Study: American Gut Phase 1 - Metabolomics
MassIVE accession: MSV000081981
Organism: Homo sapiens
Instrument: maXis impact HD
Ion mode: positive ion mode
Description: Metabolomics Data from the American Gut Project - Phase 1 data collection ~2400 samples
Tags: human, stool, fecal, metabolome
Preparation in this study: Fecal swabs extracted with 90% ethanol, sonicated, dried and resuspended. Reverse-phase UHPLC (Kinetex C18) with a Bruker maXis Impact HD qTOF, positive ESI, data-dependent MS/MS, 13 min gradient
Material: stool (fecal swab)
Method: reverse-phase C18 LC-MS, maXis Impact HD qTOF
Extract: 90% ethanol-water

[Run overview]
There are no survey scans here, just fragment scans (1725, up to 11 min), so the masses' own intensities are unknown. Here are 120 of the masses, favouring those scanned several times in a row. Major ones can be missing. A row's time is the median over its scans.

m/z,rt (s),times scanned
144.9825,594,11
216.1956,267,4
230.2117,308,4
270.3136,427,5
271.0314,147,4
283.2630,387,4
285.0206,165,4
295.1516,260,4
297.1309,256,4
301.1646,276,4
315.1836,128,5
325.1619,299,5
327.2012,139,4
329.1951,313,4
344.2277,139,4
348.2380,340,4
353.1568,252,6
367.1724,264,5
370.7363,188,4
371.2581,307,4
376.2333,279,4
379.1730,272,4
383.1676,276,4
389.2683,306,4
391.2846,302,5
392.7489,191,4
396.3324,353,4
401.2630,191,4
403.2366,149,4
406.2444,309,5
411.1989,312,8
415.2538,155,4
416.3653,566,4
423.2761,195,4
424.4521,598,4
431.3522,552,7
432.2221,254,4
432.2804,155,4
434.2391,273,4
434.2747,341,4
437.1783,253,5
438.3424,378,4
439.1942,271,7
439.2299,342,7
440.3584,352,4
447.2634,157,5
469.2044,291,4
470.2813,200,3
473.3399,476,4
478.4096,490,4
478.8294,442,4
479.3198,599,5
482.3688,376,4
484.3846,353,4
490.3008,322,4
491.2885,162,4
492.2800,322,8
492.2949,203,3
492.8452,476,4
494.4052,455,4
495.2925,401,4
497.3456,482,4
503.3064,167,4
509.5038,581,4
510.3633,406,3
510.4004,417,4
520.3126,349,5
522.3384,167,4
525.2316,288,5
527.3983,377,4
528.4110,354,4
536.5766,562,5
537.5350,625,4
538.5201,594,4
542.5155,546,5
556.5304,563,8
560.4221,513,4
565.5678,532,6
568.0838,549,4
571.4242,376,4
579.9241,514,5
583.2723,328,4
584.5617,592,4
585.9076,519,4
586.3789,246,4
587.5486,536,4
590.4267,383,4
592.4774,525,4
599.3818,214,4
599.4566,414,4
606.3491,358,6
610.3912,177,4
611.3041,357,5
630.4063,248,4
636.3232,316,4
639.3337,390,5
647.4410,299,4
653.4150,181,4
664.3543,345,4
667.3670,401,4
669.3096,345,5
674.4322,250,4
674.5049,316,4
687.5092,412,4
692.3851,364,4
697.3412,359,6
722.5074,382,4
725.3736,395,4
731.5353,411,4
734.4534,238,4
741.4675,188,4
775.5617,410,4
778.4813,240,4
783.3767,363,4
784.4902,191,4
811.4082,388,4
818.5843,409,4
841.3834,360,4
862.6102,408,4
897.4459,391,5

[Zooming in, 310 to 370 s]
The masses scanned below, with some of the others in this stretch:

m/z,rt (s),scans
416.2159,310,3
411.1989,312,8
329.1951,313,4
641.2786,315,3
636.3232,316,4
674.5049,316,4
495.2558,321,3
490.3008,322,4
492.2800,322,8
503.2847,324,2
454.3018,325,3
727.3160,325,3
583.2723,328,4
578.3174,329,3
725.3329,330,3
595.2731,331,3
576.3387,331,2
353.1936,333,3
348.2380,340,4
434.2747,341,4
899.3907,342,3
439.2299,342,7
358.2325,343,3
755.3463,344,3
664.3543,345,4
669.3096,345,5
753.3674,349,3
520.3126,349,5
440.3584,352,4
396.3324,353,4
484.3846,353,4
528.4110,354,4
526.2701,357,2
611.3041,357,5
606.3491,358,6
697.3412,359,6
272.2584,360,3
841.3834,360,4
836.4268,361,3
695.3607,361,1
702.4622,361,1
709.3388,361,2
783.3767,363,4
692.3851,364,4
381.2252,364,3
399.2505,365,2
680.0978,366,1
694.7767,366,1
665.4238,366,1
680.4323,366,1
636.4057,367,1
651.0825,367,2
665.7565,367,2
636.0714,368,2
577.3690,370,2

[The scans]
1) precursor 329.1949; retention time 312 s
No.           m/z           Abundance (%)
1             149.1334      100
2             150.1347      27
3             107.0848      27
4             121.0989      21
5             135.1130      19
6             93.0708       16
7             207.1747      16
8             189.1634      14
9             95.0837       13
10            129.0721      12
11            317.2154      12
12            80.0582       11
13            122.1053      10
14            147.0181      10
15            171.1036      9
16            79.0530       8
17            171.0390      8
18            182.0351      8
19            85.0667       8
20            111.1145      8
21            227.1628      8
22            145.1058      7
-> The ion is C17H29O6+. This scan alone may not settle the call.

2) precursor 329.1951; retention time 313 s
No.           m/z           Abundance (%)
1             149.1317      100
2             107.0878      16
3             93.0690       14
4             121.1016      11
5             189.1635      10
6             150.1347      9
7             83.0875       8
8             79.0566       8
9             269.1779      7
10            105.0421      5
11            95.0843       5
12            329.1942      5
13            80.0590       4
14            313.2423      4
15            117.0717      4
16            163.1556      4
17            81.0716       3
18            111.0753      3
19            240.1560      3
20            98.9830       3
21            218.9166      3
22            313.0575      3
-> Neutral losses: C6H12O6 to 149.1317. Ion C17H29O6+, likely [M+H]+ of C17H28O6; structure open. This scan alone may not settle the call.

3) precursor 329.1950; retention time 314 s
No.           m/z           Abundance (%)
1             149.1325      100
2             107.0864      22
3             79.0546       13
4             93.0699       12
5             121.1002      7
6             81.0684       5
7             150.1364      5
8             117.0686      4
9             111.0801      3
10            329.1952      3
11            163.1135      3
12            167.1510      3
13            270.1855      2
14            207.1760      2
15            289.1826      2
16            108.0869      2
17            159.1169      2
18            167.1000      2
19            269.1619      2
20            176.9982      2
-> Neutral losses: C6H12O6 to 149.1325. The ion is C17H29O6+. This scan alone may not settle the call.

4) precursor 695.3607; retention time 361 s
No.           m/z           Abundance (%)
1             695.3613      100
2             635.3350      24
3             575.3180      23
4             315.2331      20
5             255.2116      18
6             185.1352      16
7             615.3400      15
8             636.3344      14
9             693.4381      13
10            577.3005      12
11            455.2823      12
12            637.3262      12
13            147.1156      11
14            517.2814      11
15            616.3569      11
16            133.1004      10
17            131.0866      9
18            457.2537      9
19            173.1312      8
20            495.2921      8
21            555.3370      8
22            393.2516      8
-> The ion is C36H55O13+. This scan alone may not settle the call.

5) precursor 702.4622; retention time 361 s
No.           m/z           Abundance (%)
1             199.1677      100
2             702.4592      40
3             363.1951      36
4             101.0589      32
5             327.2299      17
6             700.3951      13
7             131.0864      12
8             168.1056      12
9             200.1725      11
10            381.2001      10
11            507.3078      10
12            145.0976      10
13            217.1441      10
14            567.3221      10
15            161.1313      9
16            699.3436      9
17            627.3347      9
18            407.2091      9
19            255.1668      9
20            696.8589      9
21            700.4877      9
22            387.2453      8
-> Tentative composition C33H68NO14+. This scan alone may not settle the call.

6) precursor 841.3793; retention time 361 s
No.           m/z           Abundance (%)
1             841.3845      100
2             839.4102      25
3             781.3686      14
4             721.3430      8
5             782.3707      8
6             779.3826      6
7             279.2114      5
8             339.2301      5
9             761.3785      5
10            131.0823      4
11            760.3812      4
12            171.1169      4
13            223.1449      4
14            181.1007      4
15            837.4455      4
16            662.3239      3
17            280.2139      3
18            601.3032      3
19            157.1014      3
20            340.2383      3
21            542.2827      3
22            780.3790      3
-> Tentative composition C39H62NaO18+. Another ion of the same compound would help confirm this.

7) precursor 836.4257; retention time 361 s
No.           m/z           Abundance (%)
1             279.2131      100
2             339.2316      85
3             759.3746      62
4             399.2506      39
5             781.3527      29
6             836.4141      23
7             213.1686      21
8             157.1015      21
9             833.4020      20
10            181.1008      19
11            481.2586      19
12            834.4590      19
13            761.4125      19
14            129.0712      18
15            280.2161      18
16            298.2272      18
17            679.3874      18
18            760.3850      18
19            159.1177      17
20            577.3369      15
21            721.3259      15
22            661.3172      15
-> Tentative composition C39H66NO18+. This scan alone may not settle the call.

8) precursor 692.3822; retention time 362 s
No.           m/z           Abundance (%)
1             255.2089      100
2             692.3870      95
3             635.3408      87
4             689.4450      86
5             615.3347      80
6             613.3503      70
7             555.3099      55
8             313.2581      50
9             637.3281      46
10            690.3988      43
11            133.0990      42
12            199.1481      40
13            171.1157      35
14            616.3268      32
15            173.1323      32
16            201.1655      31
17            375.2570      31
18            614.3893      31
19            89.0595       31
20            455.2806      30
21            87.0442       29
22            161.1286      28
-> Tentative composition C33H58NO14+. This scan alone may not settle the call.

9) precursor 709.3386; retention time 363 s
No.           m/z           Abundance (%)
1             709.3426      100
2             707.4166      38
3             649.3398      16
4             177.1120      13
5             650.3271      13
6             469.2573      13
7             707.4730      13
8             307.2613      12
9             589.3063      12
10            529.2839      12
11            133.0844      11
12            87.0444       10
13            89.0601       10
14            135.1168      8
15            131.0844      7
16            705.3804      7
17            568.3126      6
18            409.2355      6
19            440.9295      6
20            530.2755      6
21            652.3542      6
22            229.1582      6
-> Tentative composition C34H54NaO14+. This scan alone may not settle the call.

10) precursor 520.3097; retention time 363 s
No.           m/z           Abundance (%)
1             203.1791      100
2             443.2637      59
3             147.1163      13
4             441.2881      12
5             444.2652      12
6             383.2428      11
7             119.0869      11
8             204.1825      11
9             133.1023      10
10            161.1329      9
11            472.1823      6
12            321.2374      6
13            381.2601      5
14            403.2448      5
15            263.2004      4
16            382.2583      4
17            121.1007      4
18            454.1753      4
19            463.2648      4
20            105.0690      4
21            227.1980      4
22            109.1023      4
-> Tentative composition C25H46NO10+.

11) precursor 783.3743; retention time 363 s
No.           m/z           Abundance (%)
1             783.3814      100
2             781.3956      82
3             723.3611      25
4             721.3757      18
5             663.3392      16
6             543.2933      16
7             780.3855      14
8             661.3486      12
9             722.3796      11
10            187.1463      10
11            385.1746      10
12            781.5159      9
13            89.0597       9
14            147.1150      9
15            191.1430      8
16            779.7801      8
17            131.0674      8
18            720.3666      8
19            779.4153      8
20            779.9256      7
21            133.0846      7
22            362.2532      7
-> Fragments with one fitting formula: 89.0597 C4H9O2+.

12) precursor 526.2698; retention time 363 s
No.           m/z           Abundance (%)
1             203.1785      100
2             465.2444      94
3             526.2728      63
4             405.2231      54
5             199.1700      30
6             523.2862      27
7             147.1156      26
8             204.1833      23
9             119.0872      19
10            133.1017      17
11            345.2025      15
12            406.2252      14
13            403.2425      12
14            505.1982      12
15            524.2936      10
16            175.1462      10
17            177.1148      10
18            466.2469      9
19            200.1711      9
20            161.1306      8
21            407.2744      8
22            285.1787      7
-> Not annotated.

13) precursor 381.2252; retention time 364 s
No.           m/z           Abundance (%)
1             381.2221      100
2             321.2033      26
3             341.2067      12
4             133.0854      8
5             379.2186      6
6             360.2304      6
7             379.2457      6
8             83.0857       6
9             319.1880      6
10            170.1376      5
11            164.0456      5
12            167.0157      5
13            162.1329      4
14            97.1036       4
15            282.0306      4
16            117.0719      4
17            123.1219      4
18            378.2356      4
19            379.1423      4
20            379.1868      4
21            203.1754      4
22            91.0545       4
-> Neutral losses: C2H4O2 to 321.2033. Tentative composition C19H34NaO6+. This scan alone may not settle the call.

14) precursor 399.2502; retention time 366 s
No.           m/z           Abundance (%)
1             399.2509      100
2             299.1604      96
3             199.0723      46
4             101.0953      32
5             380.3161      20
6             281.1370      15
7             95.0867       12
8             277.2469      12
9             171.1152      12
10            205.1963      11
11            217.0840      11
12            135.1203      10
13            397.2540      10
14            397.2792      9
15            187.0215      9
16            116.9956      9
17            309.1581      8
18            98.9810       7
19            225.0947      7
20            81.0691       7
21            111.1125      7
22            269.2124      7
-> Tentatively Tri(butoxyethyl)phosphate, CCCCOCCOP(=O)(OCCOCCCC)OCCOCCCC or a related isomer (C18H39O7P, [M+H]+). Class: Organic phosphoric acids and derivatives.
Candidates for C18H39O7P [M+H]+, with the chance of each: 52% Tri(butoxyethyl)phosphate, CCCCOCCOP(=O)(OCCOCCCC)OCCOCCCC; 11% tris[1-(2-methylpropoxy)ethyl] phosphate, CC(C)COC(C)OP(=O)(OC(C)OCC(C)C)OC(C)OCC(C)C; 37% not listed

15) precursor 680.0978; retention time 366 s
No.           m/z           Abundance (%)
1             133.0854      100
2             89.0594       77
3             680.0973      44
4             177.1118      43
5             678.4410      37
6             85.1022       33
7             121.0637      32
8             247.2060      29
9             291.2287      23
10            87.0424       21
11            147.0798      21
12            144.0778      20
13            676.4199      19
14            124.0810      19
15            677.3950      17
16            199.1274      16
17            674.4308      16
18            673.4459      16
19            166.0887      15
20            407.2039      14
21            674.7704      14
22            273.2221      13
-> Fragments with one fitting formula: 89.0594 C4H9O2+.

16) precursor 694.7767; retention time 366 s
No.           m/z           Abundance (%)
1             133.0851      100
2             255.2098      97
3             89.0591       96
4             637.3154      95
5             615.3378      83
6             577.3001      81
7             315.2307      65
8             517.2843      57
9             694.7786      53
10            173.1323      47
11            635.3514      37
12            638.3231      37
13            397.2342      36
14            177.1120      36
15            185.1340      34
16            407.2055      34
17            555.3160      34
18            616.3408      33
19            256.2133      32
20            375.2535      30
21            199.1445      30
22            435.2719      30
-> Fragments with one fitting formula: 173.1323 C13H17+, 89.0591 C4H9O2+.

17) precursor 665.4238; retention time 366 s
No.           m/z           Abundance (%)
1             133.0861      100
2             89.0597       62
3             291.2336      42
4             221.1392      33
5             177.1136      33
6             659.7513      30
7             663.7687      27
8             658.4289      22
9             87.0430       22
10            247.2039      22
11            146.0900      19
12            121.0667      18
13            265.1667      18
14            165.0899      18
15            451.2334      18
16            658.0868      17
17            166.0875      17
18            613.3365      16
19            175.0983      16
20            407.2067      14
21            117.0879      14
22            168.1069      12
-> Fragments with one fitting formula: 89.0597 C4H9O2+, 87.0430 C4H7O2+.

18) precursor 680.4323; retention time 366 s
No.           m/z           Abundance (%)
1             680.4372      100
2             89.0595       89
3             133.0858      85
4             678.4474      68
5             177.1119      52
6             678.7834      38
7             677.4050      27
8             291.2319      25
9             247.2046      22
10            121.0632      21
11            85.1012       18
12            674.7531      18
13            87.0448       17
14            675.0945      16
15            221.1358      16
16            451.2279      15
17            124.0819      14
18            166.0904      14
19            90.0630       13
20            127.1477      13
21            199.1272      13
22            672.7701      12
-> Fragments with one fitting formula: 127.1477 C9H19+, 89.0595 C4H9O2+, 87.0448 C4H7O2+, 85.1012 C6H13+.

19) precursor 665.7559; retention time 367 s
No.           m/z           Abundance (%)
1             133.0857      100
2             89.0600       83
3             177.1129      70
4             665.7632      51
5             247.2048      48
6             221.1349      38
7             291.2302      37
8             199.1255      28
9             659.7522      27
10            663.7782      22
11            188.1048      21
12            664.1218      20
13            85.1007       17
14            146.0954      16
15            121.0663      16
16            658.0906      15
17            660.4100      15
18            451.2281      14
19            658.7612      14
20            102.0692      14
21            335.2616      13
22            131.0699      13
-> Fragments with one fitting formula: 146.0954 C10H12N+, 89.0600 C4H9O2+, 85.1007 C6H13+.

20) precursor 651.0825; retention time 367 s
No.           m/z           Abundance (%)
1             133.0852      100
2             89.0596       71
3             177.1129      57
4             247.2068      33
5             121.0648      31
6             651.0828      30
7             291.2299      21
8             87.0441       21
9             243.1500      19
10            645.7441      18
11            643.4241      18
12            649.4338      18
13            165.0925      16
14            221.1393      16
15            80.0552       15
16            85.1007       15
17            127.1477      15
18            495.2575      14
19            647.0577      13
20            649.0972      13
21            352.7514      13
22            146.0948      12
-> Fragments with one fitting formula: 127.1477 C9H19+, 121.0648 C8H9O+, 89.0596 C4H9O2+, 87.0441 C4H7O2+, 85.1007 C6H13+.

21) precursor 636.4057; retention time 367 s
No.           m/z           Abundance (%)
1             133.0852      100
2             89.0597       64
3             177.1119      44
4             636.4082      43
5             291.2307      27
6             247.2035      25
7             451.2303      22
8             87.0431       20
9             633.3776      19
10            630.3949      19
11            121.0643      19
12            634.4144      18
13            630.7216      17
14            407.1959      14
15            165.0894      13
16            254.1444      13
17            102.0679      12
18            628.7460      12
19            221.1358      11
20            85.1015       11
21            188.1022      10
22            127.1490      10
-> Fragments with one fitting formula: 89.0597 C4H9O2+, 87.0431 C4H7O2+, 85.1015 C6H13+.

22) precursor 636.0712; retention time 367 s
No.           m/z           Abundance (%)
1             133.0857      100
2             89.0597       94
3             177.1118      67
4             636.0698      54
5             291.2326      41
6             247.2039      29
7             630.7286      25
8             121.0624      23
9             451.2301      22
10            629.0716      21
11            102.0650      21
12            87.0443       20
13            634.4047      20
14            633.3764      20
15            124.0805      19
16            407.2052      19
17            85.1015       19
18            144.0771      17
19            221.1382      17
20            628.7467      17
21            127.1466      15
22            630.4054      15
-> Fragments with one fitting formula: 89.0597 C4H9O2+, 87.0443 C4H7O2+, 85.1015 C6H13+.

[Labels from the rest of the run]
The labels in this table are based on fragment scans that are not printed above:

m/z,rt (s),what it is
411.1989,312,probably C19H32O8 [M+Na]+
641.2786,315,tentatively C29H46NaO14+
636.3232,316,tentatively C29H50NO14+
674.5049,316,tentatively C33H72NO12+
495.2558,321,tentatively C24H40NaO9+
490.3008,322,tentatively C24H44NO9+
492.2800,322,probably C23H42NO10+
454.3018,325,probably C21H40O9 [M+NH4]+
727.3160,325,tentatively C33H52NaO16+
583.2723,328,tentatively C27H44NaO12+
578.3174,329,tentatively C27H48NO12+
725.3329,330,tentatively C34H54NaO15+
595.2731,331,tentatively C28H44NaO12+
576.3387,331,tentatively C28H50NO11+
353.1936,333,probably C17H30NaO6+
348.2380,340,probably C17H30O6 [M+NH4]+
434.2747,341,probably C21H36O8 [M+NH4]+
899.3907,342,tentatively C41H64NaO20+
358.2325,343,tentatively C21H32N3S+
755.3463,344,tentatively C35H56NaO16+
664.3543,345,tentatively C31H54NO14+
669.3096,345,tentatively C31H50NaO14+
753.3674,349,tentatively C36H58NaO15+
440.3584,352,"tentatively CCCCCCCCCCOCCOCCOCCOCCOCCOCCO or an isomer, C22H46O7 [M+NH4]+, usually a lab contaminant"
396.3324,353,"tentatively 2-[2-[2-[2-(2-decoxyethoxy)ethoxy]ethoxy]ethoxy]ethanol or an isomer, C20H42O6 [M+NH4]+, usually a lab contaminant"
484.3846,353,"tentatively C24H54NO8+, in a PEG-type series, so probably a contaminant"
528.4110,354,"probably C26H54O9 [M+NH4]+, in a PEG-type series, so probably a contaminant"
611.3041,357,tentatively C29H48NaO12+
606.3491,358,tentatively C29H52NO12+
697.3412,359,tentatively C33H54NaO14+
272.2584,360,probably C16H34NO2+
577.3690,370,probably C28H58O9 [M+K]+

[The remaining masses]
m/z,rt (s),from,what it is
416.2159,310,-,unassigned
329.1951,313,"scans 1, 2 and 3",probably C17H28O6 [M+H]+
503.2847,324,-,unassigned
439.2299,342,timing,probably [M+Na]+ of the molecule that gives 434.2747 (C21H36O8)
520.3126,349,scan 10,tentatively C25H46NO10+
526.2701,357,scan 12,unassigned
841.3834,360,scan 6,tentatively C39H62NaO18+
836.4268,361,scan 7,tentatively C39H66NO18+
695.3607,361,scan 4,probably C36H55O13+
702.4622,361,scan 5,tentatively C33H68NO14+
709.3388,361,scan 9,tentatively C34H54NaO14+
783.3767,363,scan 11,unassigned
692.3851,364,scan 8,tentatively C33H58NO14+
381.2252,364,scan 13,tentatively C19H34NaO6+
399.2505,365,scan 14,"tentatively Tri(butoxyethyl)phosphate or an isomer, C18H39O7P [M+H]+, usually a lab contaminant"
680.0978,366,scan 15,unassigned
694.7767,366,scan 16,unassigned
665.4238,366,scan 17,unassigned
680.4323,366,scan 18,unassigned
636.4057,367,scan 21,unassigned
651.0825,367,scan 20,unassigned
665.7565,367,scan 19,unassigned
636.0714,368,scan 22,unassigned

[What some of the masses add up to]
- At 341 s, 2 masses probably come from one molecule, C21H36O8: 434.2747 [M+NH4]+ and 439.2299 [M+Na]+.